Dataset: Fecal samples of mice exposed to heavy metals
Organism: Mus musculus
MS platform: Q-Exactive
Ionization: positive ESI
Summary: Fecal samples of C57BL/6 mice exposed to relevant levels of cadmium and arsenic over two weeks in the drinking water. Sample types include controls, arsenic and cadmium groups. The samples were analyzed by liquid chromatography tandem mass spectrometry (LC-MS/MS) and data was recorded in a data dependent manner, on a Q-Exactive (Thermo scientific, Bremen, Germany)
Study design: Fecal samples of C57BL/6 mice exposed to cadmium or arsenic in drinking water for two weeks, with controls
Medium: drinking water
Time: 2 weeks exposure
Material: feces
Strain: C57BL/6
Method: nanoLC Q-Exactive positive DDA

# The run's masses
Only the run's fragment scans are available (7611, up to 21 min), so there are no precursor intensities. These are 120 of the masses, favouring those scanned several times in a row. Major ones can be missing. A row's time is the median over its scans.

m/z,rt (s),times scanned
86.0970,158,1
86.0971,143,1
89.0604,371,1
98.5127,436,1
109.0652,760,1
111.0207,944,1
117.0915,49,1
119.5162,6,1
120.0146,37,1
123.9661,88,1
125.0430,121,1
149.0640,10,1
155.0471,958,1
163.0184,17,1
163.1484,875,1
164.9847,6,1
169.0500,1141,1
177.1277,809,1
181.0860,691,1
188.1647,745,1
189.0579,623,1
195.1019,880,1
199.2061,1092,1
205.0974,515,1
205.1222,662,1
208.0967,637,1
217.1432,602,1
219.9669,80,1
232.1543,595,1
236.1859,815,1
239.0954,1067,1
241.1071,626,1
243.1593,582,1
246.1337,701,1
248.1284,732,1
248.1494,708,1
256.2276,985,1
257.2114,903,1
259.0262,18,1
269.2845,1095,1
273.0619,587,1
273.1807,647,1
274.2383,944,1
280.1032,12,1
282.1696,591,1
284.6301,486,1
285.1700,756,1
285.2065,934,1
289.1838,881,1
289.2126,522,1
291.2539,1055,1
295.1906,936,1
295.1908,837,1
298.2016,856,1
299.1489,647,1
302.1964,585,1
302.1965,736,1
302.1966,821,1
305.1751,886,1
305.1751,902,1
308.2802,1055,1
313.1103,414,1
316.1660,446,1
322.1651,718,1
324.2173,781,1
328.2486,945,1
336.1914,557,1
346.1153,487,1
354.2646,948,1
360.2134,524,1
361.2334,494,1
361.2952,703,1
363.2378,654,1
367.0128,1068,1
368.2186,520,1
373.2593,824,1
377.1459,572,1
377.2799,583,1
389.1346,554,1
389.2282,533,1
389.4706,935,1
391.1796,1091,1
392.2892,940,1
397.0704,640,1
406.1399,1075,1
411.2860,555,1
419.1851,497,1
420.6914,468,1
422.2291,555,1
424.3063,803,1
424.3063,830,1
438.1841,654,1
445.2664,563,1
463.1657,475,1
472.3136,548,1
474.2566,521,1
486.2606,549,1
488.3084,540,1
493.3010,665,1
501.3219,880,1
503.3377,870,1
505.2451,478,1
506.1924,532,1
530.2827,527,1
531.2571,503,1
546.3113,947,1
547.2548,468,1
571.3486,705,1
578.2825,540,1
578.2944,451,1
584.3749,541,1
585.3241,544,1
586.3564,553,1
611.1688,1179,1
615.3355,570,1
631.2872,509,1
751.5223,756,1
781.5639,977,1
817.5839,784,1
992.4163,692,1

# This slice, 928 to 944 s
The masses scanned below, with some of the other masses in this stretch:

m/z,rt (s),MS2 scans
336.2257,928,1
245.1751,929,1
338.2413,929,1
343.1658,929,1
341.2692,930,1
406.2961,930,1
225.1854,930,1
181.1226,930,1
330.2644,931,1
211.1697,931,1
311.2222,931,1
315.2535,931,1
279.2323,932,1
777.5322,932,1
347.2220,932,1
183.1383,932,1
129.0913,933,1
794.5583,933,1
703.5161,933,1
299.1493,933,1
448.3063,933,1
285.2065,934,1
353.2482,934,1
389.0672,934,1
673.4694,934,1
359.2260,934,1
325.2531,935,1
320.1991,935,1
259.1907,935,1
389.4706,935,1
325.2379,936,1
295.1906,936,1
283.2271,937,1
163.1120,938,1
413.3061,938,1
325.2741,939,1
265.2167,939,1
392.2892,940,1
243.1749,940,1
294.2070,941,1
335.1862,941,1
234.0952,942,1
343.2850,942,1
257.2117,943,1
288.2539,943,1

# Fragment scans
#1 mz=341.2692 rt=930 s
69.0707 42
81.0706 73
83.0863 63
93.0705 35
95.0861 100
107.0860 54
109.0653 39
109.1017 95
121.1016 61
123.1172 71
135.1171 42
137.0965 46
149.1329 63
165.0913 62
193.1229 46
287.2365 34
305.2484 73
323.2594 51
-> The ion is C20H37O4+. Confidence 1.00.
Assigned peaks:
  323.2594 = C20H35O3+ (loss of H2O)
  305.2484 = C20H33O2+ (loss of 2 H2O)
  165.0913 = C10H13O2+
  149.1329 = C11H17+
  137.0965 = C9H13O+
  135.1171 = C10H15+
  123.1172 = C9H15+
  121.1016 = C9H13+
  109.1017 = C8H13+
  109.0653 = C7H9O+
  107.0860 = C8H11+
  95.0861 = C7H11+
  93.0705 = C7H9+
  83.0863 = C6H11+
  81.0706 = C6H9+
  69.0707 = C5H9+

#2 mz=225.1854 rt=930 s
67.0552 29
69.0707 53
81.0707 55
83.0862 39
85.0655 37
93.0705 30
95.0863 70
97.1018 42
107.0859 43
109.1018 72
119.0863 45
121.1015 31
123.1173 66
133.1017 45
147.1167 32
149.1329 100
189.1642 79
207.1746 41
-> The ion is C14H25O2+. Confidence 1.00.
Assigned peaks:
  207.1746 = C14H23O+ (loss of H2O)
  189.1642 = C14H21+ (loss of 2 H2O)
  149.1329 = C11H17+ (loss of C3H8O2)
  147.1167 = C11H15+
  123.1173 = C9H15+
  121.1015 = C9H13+
  119.0863 = C9H11+
  109.1018 = C8H13+
  107.0859 = C8H11+
  97.1018 = C7H13+
  95.0863 = C7H11+
  93.0705 = C7H9+
  85.0655 = C5H9O+
  83.0862 = C6H11+
  81.0707 = C6H9+
  69.0707 = C5H9+
  67.0552 = C5H7+

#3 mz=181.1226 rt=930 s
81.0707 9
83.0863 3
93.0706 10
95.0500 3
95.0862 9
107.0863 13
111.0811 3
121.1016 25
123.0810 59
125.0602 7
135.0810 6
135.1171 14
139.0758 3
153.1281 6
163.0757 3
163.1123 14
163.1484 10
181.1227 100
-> The ion is C11H17O2+. Confidence 1.00.
Assigned peaks:
  181.1227 = C11H17O2+ precursor
  163.1123 = C11H15O+ (loss of H2O)
  153.1281 = C10H17O+ (loss of CO)
  139.0758 = C8H11O2+ (loss of C3H6)
  135.1171 = C10H15+ (loss of CH2O2)
  135.0810 = C9H11O+ (loss of C2H6O)
  125.0602 = C7H9O2+ (loss of C4H8)
  123.0810 = C8H11O+ (loss of C3H6O)
  121.1016 = C9H13+ (loss of C2H4O2)
  111.0811 = C7H11O+ (loss of C4H6O)
  107.0863 = C8H11+ (loss of C3H6O2)
  95.0862 = C7H11+ (loss of C4H6O2)
  95.0500 = C6H7O+ (loss of C5H10O)
  93.0706 = C7H9+ (loss of C4H8O2)
  83.0863 = C6H11+ (loss of C5H6O2)
  81.0707 = C6H9+

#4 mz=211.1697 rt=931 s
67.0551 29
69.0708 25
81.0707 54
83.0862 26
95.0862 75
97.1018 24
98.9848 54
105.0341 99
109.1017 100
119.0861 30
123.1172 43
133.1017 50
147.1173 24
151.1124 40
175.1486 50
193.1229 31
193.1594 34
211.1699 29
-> The ion is C13H23O2+. Confidence 0.99.
Assigned peaks:
  211.1699 = C13H23O2+ precursor
  193.1594 = C13H21O+ (loss of H2O)
  175.1486 = C13H19+ (loss of 2 H2O)
  151.1124 = C10H15O+ (loss of C3H8O)
  147.1173 = C11H15+
  133.1017 = C10H13+
  123.1172 = C9H15+ (loss of C4H8O2)
  109.1017 = C8H13+
  97.1018 = C7H13+
  95.0862 = C7H11+
  83.0862 = C6H11+
  81.0707 = C6H9+
  69.0708 = C5H9+
  67.0551 = C5H7+

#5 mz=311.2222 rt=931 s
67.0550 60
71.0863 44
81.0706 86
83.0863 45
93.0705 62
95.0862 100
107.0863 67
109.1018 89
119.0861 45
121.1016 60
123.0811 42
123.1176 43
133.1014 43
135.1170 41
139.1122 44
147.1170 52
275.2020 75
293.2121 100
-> The ion is C18H31O4+. Confidence 1.00.
Assigned peaks:
  293.2121 = C18H29O3+ (loss of H2O)
  275.2020 = C18H27O2+ (loss of 2 H2O)
  147.1170 = C11H15+
  139.1122 = C9H15O+
  135.1170 = C10H15+
  133.1014 = C10H13+
  123.1176 = C9H15+
  123.0811 = C8H11O+
  121.1016 = C9H13+
  119.0861 = C9H11+
  109.1018 = C8H13+
  107.0863 = C8H11+
  95.0862 = C7H11+
  93.0705 = C7H9+
  83.0863 = C6H11+
  81.0706 = C6H9+
  71.0863 = C5H11+
  67.0550 = C5H7+

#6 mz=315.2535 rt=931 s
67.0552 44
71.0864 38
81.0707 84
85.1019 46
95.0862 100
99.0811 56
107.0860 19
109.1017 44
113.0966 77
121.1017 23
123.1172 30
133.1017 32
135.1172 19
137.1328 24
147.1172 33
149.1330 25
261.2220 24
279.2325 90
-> Ion C18H35O4+, likely [M+H]+ of C18H34O4; structure open. Confidence 0.93. Likely class: Fatty Acyls.
Assigned peaks:
  279.2325 = C18H31O2+ (loss of 2 H2O)
  261.2220 = C18H29O+ (loss of 3 H2O)
  149.1330 = C11H17+
  147.1172 = C11H15+
  137.1328 = C10H17+
  135.1172 = C10H15+
  133.1017 = C10H13+
  123.1172 = C9H15+
  121.1017 = C9H13+
  113.0966 = C7H13O+
  109.1017 = C8H13+
  107.0860 = C8H11+
  99.0811 = C6H11O+
  95.0862 = C7H11+
  85.1019 = C6H13+
  81.0707 = C6H9+
  71.0864 = C5H11+
  67.0552 = C5H7+

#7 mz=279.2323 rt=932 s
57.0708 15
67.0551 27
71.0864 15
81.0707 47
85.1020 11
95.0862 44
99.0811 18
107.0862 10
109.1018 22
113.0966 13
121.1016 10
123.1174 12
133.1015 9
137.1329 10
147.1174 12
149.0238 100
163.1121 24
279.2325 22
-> The ion is C18H31O2+. Confidence 1.00. Likely class: Fatty Acyls.
Assigned peaks:
  279.2325 = C18H31O2+ precursor
  163.1121 = C11H15O+
  147.1174 = C11H15+
  137.1329 = C10H17+
  133.1015 = C10H13+
  123.1174 = C9H15+
  121.1016 = C9H13+
  113.0966 = C7H13O+
  109.1018 = C8H13+
  107.0862 = C8H11+
  99.0811 = C6H11O+
  95.0862 = C7H11+
  85.1020 = C6H13+
  81.0707 = C6H9+
  71.0864 = C5H11+
  67.0551 = C5H7+
  57.0708 = C4H9+

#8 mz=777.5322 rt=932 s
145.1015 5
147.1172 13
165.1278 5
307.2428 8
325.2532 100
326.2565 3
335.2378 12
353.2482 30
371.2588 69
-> Tentative composition C48H73O8+. Confidence 0.90.
Assigned peaks:
  371.2588 = C24H35O3+
  353.2482 = C24H33O2+
  335.2378 = C24H31O+
  325.2532 = C23H33O+
  307.2428 = C23H31+
  165.1278 = C11H17O+
  147.1172 = C11H15+
  145.1015 = C11H13+

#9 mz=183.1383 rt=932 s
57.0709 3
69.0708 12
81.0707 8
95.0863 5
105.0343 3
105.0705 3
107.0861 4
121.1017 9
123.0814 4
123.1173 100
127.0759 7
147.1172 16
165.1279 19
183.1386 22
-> Ion C11H19O2+, likely [M+H]+ of C11H18O2; structure open. Confidence 0.80.
Chance of each structure for C11H18O2 [M+H]+:
  CC1(C)CCCC2(C)OC(=O)CC12 0.09
  6-(3-hexenyl)tetrahydro-2H-pyran-2-one, CCC=CCCC1CCCC(=O)O1 0.07
  other 0.84
Assigned peaks:
  183.1386 = C11H19O2+ precursor
  165.1279 = C11H17O+ (loss of H2O)
  147.1172 = C11H15+ (loss of 2 H2O)
  127.0759 = C7H11O2+ (loss of C4H8)
  123.1173 = C9H15+ (loss of C2H4O2)
  121.1017 = C9H13+ (loss of C2H6O2)
  107.0861 = C8H11+ (loss of C3H8O2)
  95.0863 = C7H11+ (loss of C4H8O2)
  81.0707 = C6H9+
  69.0708 = C5H9+

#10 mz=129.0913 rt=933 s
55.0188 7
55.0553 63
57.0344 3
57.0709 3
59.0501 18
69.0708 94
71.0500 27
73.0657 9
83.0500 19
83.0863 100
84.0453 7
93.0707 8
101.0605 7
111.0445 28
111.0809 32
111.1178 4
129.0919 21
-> Ion C7H13O2+, likely [M+H]+ of C7H12O2; structure open. Confidence 0.90.
Assigned peaks:
  129.0919 = C7H13O2+ precursor
  111.0809 = C7H11O+ (loss of H2O)
  101.0605 = C5H9O2+ (loss of C2H4)
  93.0707 = C7H9+ (loss of 2 H2O)
  83.0863 = C6H11+ (loss of CH2O2)
  83.0500 = C5H7O+ (loss of C2H6O)
  73.0657 = C4H9O+ (loss of C3H4O)
  71.0500 = C4H7O+ (loss of C3H6O)
  69.0708 = C5H9+ (loss of C2H4O2)
  59.0501 = C3H7O+ (loss of C4H6O)
  55.0553 = C4H7+ (loss of C3H6O2)
  55.0188 = C3H3O+ (loss of C4H10O)

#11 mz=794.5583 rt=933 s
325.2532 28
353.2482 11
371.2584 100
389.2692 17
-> [2M+NH4]+ of C24H36O4; best candidate, uncertain: 3,12-Diketocholanic acid, CC(CCC(=O)O)C1CCC2C3CCC4CC(=O)CCC4(C)C3CC(=O)C12C. Confidence 0.62. Likely class: Steroids and steroid derivatives. Another ion of the same compound would help confirm this.
Assigned peaks:
  389.2692 = C24H37O4+
  371.2584 = C24H35O3+
  353.2482 = C24H33O2+
  325.2532 = C23H33O+

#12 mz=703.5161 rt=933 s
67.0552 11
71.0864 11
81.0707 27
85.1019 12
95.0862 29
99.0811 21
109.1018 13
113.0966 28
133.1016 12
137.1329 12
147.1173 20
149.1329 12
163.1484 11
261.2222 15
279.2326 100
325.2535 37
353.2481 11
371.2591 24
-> Tentative formulas, best first: C42H71O8+, score 0.82. If right, neutral C42H70O8, [M+H]+. If C42H71O8+: peaks explained: 371.2591 C24H35O3+, 353.2481 C24H33O2+, 325.2535 C23H33O+, 279.2326 C18H31O2+, 261.2222 C18H29O+, 163.1484 C12H19+, 149.1329 C11H17+, 147.1173 C11H15+, 137.1329 C10H17+, 133.1016 C10H13+, 113.0966 C7H13O+, 109.1018 C8H13+, 99.0811 C6H11O+, 95.0862 C7H11+, 85.1019 C6H13+, 81.0707 C6H9+, 71.0864 C5H11+, 67.0552 C5H7+.

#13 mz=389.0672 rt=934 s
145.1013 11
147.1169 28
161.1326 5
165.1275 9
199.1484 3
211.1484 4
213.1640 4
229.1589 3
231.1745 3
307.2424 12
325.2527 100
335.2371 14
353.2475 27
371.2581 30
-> Small ions: 147.1169 C11H15+, 145.1013 C11H13+.

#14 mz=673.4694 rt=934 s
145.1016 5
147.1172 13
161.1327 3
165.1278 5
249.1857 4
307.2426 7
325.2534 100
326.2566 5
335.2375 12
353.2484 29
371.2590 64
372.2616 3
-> Tentative composition C40H65O8+. Confidence 0.61.
Assigned peaks:
  371.2590 = C24H35O3+
  353.2484 = C24H33O2+
  335.2375 = C24H31O+
  325.2534 = C23H33O+
  307.2426 = C23H31+
  165.1278 = C11H17O+
  147.1172 = C11H15+
  145.1016 = C11H13+

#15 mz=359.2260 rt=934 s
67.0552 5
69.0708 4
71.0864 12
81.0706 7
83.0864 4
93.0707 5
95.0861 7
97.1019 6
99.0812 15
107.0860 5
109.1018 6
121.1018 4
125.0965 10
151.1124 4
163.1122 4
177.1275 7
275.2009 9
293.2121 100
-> Small ions: 109.1018 C8H13+, 107.0860 C8H11+, 99.0812 C6H11O+, 97.1019 C7H13+, 95.0861 C7H11+, 81.0706 C6H9+, 71.0864 C5H11+, 67.0552 C5H7+. Tentative formulas, best first: C19H35O4S+, score 0.44.

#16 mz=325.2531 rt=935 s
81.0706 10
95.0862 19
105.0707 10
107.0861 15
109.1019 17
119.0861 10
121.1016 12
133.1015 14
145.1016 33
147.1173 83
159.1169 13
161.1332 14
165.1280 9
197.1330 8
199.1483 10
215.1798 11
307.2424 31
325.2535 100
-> The ion is C23H33O+. Confidence 0.99.
Assigned peaks:
  325.2535 = C23H33O+ precursor
  307.2424 = C23H31+ (loss of H2O)
  215.1798 = C16H23+
  199.1483 = C15H19+
  197.1330 = C15H17+
  165.1280 = C11H17O+
  161.1332 = C12H17+
  159.1169 = C12H15+
  147.1173 = C11H15+
  145.1016 = C11H13+
  133.1015 = C10H13+
  121.1016 = C9H13+
  119.0861 = C9H11+
  109.1019 = C8H13+
  107.0861 = C8H11+
  105.0707 = C8H9+
  95.0862 = C7H11+
  81.0706 = C6H9+

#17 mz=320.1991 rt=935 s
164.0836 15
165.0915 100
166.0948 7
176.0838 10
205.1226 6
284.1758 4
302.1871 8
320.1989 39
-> Tentative formulas, best first: C15H31NO4P+, score 0.85. If right, neutral C15H30NO4P, [M+H]+.

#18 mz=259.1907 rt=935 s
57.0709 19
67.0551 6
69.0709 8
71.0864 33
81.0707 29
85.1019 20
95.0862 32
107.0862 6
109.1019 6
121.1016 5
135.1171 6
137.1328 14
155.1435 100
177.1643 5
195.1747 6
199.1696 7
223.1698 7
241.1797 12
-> Ion C14H27O4+, likely [M+H]+ of C14H26O4; structure open. Confidence 0.95.
Chance of each structure for C14H26O4 [M+H]+:
  CCCCCCCCCC(=O)CC(O)CC(=O)O (in silico) 0.17
  other 0.83
Assigned peaks:
  223.1698 = C14H23O2+ (loss of 2 H2O)
  199.1696 = C12H23O2+ (loss of C2H4O2)
  195.1747 = C13H23O+ (loss of CH2O2 + H2O)
  177.1643 = C13H21+
  155.1435 = C10H19O+
  137.1328 = C10H17+
  135.1171 = C10H15+
  121.1016 = C9H13+
  109.1019 = C8H13+
  107.0862 = C8H11+
  95.0862 = C7H11+
  85.1019 = C6H13+
  81.0707 = C6H9+
  71.0864 = C5H11+
  69.0709 = C5H9+
  67.0551 = C5H7+
  57.0709 = C4H9+

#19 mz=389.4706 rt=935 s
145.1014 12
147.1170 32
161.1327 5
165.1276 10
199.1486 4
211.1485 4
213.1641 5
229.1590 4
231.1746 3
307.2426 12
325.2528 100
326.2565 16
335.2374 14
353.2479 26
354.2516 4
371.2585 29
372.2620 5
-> Small ions: 161.1327 C12H17+, 147.1170 C11H15+, 145.1014 C11H13+.

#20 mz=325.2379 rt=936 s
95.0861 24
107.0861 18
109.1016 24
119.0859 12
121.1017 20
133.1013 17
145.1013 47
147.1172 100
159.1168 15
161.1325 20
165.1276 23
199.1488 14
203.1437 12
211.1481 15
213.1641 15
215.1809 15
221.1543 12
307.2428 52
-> The ion is C19H33O4+. Confidence 0.99.
Assigned peaks:
  221.1543 = C14H21O2+
  215.1809 = C16H23+
  213.1641 = C16H21+
  211.1481 = C16H19+
  165.1276 = C11H17O+
  161.1325 = C12H17+
  159.1168 = C12H15+
  147.1172 = C11H15+
  145.1013 = C11H13+
  133.1013 = C10H13+
  121.1017 = C9H13+
  119.0859 = C9H11+
  109.1016 = C8H13+
  107.0861 = C8H11+
  95.0861 = C7H11+

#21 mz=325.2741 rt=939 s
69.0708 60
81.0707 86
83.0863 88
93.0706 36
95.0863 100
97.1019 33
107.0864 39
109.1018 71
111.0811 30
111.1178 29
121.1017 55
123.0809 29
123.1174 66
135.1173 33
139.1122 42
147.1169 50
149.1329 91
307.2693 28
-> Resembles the [M+H]+ spectrum of FA 18:2;O (m/z 297.2424); the precursor differs by +C2H4. Formula C20H36O3, [M+H]+. Suggests C2H4 more (chain two carbons longer, or two methyls). Treat the relationship as a lead only.
Assigned peaks:
  149.1329 = C11H17+
  147.1169 = C11H15+
  139.1122 = C9H15O+
  135.1173 = C10H15+
  123.1174 = C9H15+
  121.1017 = C9H13+
  111.1178 = C8H15+
  111.0811 = C7H11O+
  109.1018 = C8H13+
  107.0864 = C8H11+
  97.1019 = C7H13+
  95.0863 = C7H11+
  93.0706 = C7H9+
  83.0863 = C6H11+
  81.0707 = C6H9+
  69.0708 = C5H9+

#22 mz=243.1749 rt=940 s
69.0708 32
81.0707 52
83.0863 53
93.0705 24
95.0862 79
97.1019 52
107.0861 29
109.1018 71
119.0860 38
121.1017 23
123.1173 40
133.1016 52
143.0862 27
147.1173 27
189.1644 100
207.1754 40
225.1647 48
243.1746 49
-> The ion is C17H23O+. Confidence 0.99.
Assigned peaks:
  243.1746 = C17H23O+ precursor
  225.1647 = C17H21+ (loss of H2O)
  189.1644 = C14H21+ (loss of C3H2O)
  147.1173 = C11H15+ (loss of C6H8O)
  143.0862 = C11H11+
  133.1016 = C10H13+
  123.1173 = C9H15+
  121.1017 = C9H13+
  119.0860 = C9H11+
  109.1018 = C8H13+
  107.0861 = C8H11+
  97.1019 = C7H13+
  95.0862 = C7H11+
  93.0705 = C7H9+
  83.0863 = C6H11+
  81.0707 = C6H9+
  69.0708 = C5H9+

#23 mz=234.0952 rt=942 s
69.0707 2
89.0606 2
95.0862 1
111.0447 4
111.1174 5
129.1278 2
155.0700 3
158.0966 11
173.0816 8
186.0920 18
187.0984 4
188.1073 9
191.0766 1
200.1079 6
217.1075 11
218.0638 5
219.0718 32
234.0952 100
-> Ion C13H16NOS+, likely [M+H]+ of C13H15NOS; structure open. Confidence 0.85.
Assigned peaks:
  234.0952 = C13H16NOS+ precursor
  219.0718 = C12H13NOS+•
  218.0638 = C12H12NOS+ (loss of CH4)
  200.1079 = C13H14NO+ (loss of H2S)
  188.1073 = C12H14NO+ (loss of CH2S)
  186.0920 = C12H12NO+ (loss of CH4S)
  158.0966 = C11H12N+ (loss of C2H4OS)
  95.0862 = C7H11+
  69.0707 = C5H9+

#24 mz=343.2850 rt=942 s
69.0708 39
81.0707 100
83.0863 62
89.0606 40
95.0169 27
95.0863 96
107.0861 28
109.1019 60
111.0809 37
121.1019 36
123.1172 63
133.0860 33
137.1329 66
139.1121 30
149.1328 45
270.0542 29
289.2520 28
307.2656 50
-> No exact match. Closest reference: FA 20:3;O2 ([M+H]+ 339.2530), shifted by +4.0313 (+H4). Likely C20H38O4, observed as [M+H]+. The formula is firmer than the structure.
Assigned peaks:
  307.2656 = C20H35O2+ (loss of 2 H2O)
  149.1328 = C11H17+
  139.1121 = C9H15O+
  137.1329 = C10H17+
  123.1172 = C9H15+
  121.1019 = C9H13+
  111.0809 = C7H11O+
  109.1019 = C8H13+
  107.0861 = C8H11+
  95.0863 = C7H11+
  83.0863 = C6H11+
  81.0707 = C6H9+
  69.0708 = C5H9+

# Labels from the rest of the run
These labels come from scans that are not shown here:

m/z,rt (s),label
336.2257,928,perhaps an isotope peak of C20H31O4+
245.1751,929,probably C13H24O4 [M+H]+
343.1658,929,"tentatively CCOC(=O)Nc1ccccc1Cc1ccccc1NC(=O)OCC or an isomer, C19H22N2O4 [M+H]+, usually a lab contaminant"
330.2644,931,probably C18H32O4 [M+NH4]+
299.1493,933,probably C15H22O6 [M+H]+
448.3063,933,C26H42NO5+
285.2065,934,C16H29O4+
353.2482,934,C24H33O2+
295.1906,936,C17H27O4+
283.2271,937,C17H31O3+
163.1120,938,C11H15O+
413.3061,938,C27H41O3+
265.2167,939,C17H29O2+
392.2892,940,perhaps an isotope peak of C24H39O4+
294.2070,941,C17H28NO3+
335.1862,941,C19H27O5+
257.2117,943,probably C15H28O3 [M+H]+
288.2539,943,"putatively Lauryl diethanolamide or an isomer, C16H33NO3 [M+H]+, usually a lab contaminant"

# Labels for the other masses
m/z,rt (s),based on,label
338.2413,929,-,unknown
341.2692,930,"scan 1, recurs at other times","C20H37O4+ (perhaps background, or a peak's tail)"
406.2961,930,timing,"probably [M+NH4]+ of the molecule that gives 794.5583 (tentatively 3,12-Diketocholanic acid)"
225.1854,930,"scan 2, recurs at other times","C14H25O2+ (perhaps background, or a peak's tail)"
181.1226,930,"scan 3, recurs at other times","C11H17O2+ (perhaps background, or a peak's tail)"
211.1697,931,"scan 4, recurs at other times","C13H23O2+ (perhaps background, or a peak's tail)"
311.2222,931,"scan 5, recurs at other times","C18H31O4+ (perhaps background, or a peak's tail)"
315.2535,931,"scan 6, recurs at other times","probably C18H34O4 [M+H]+ (perhaps background, or a peak's tail)"
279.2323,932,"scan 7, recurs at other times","C18H31O2+ (perhaps background, or a peak's tail)"
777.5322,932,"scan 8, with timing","probably [2M+H]+ of the molecule that gives 794.5583 (tentatively 3,12-Diketocholanic acid)"
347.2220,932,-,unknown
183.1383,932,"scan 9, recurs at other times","probably C11H18O2 [M+H]+ (perhaps background, or a peak's tail)"
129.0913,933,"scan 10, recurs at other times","probably C7H12O2 [M+H]+ (perhaps background, or a peak's tail)"
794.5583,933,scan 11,"tentatively 3,12-Diketocholanic acid, C24H36O4 [2M+NH4]+"
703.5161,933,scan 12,unknown
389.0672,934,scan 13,unknown
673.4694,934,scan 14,tentatively C40H65O8+
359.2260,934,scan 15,unknown
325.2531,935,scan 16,C23H33O+
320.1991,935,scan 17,unknown
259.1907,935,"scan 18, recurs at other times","probably C14H26O4 [M+H]+ (perhaps background, or a peak's tail)"
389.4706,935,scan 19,unknown
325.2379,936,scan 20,C19H33O4+
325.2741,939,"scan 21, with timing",probably [M+H-H2O]+ of the molecule that gives 343.2850 (C20H38O4)
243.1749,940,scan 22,C17H23O+
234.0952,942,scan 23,probably C13H15NOS [M+H]+
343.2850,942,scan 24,probably C20H38O4 [M+H]+

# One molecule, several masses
- At 933 s, 3 masses probably come from one molecule, tentatively 3,12-Diketocholanic acid (C24H36O4): 794.5583 [2M+NH4]+, 406.2961 [M+NH4]+ and 777.5322 [2M+H]+.
- At 942 s, 2 masses probably come from one molecule, C20H38O4: 343.2850 [M+H]+ and 325.2741 [M+H-H2O]+.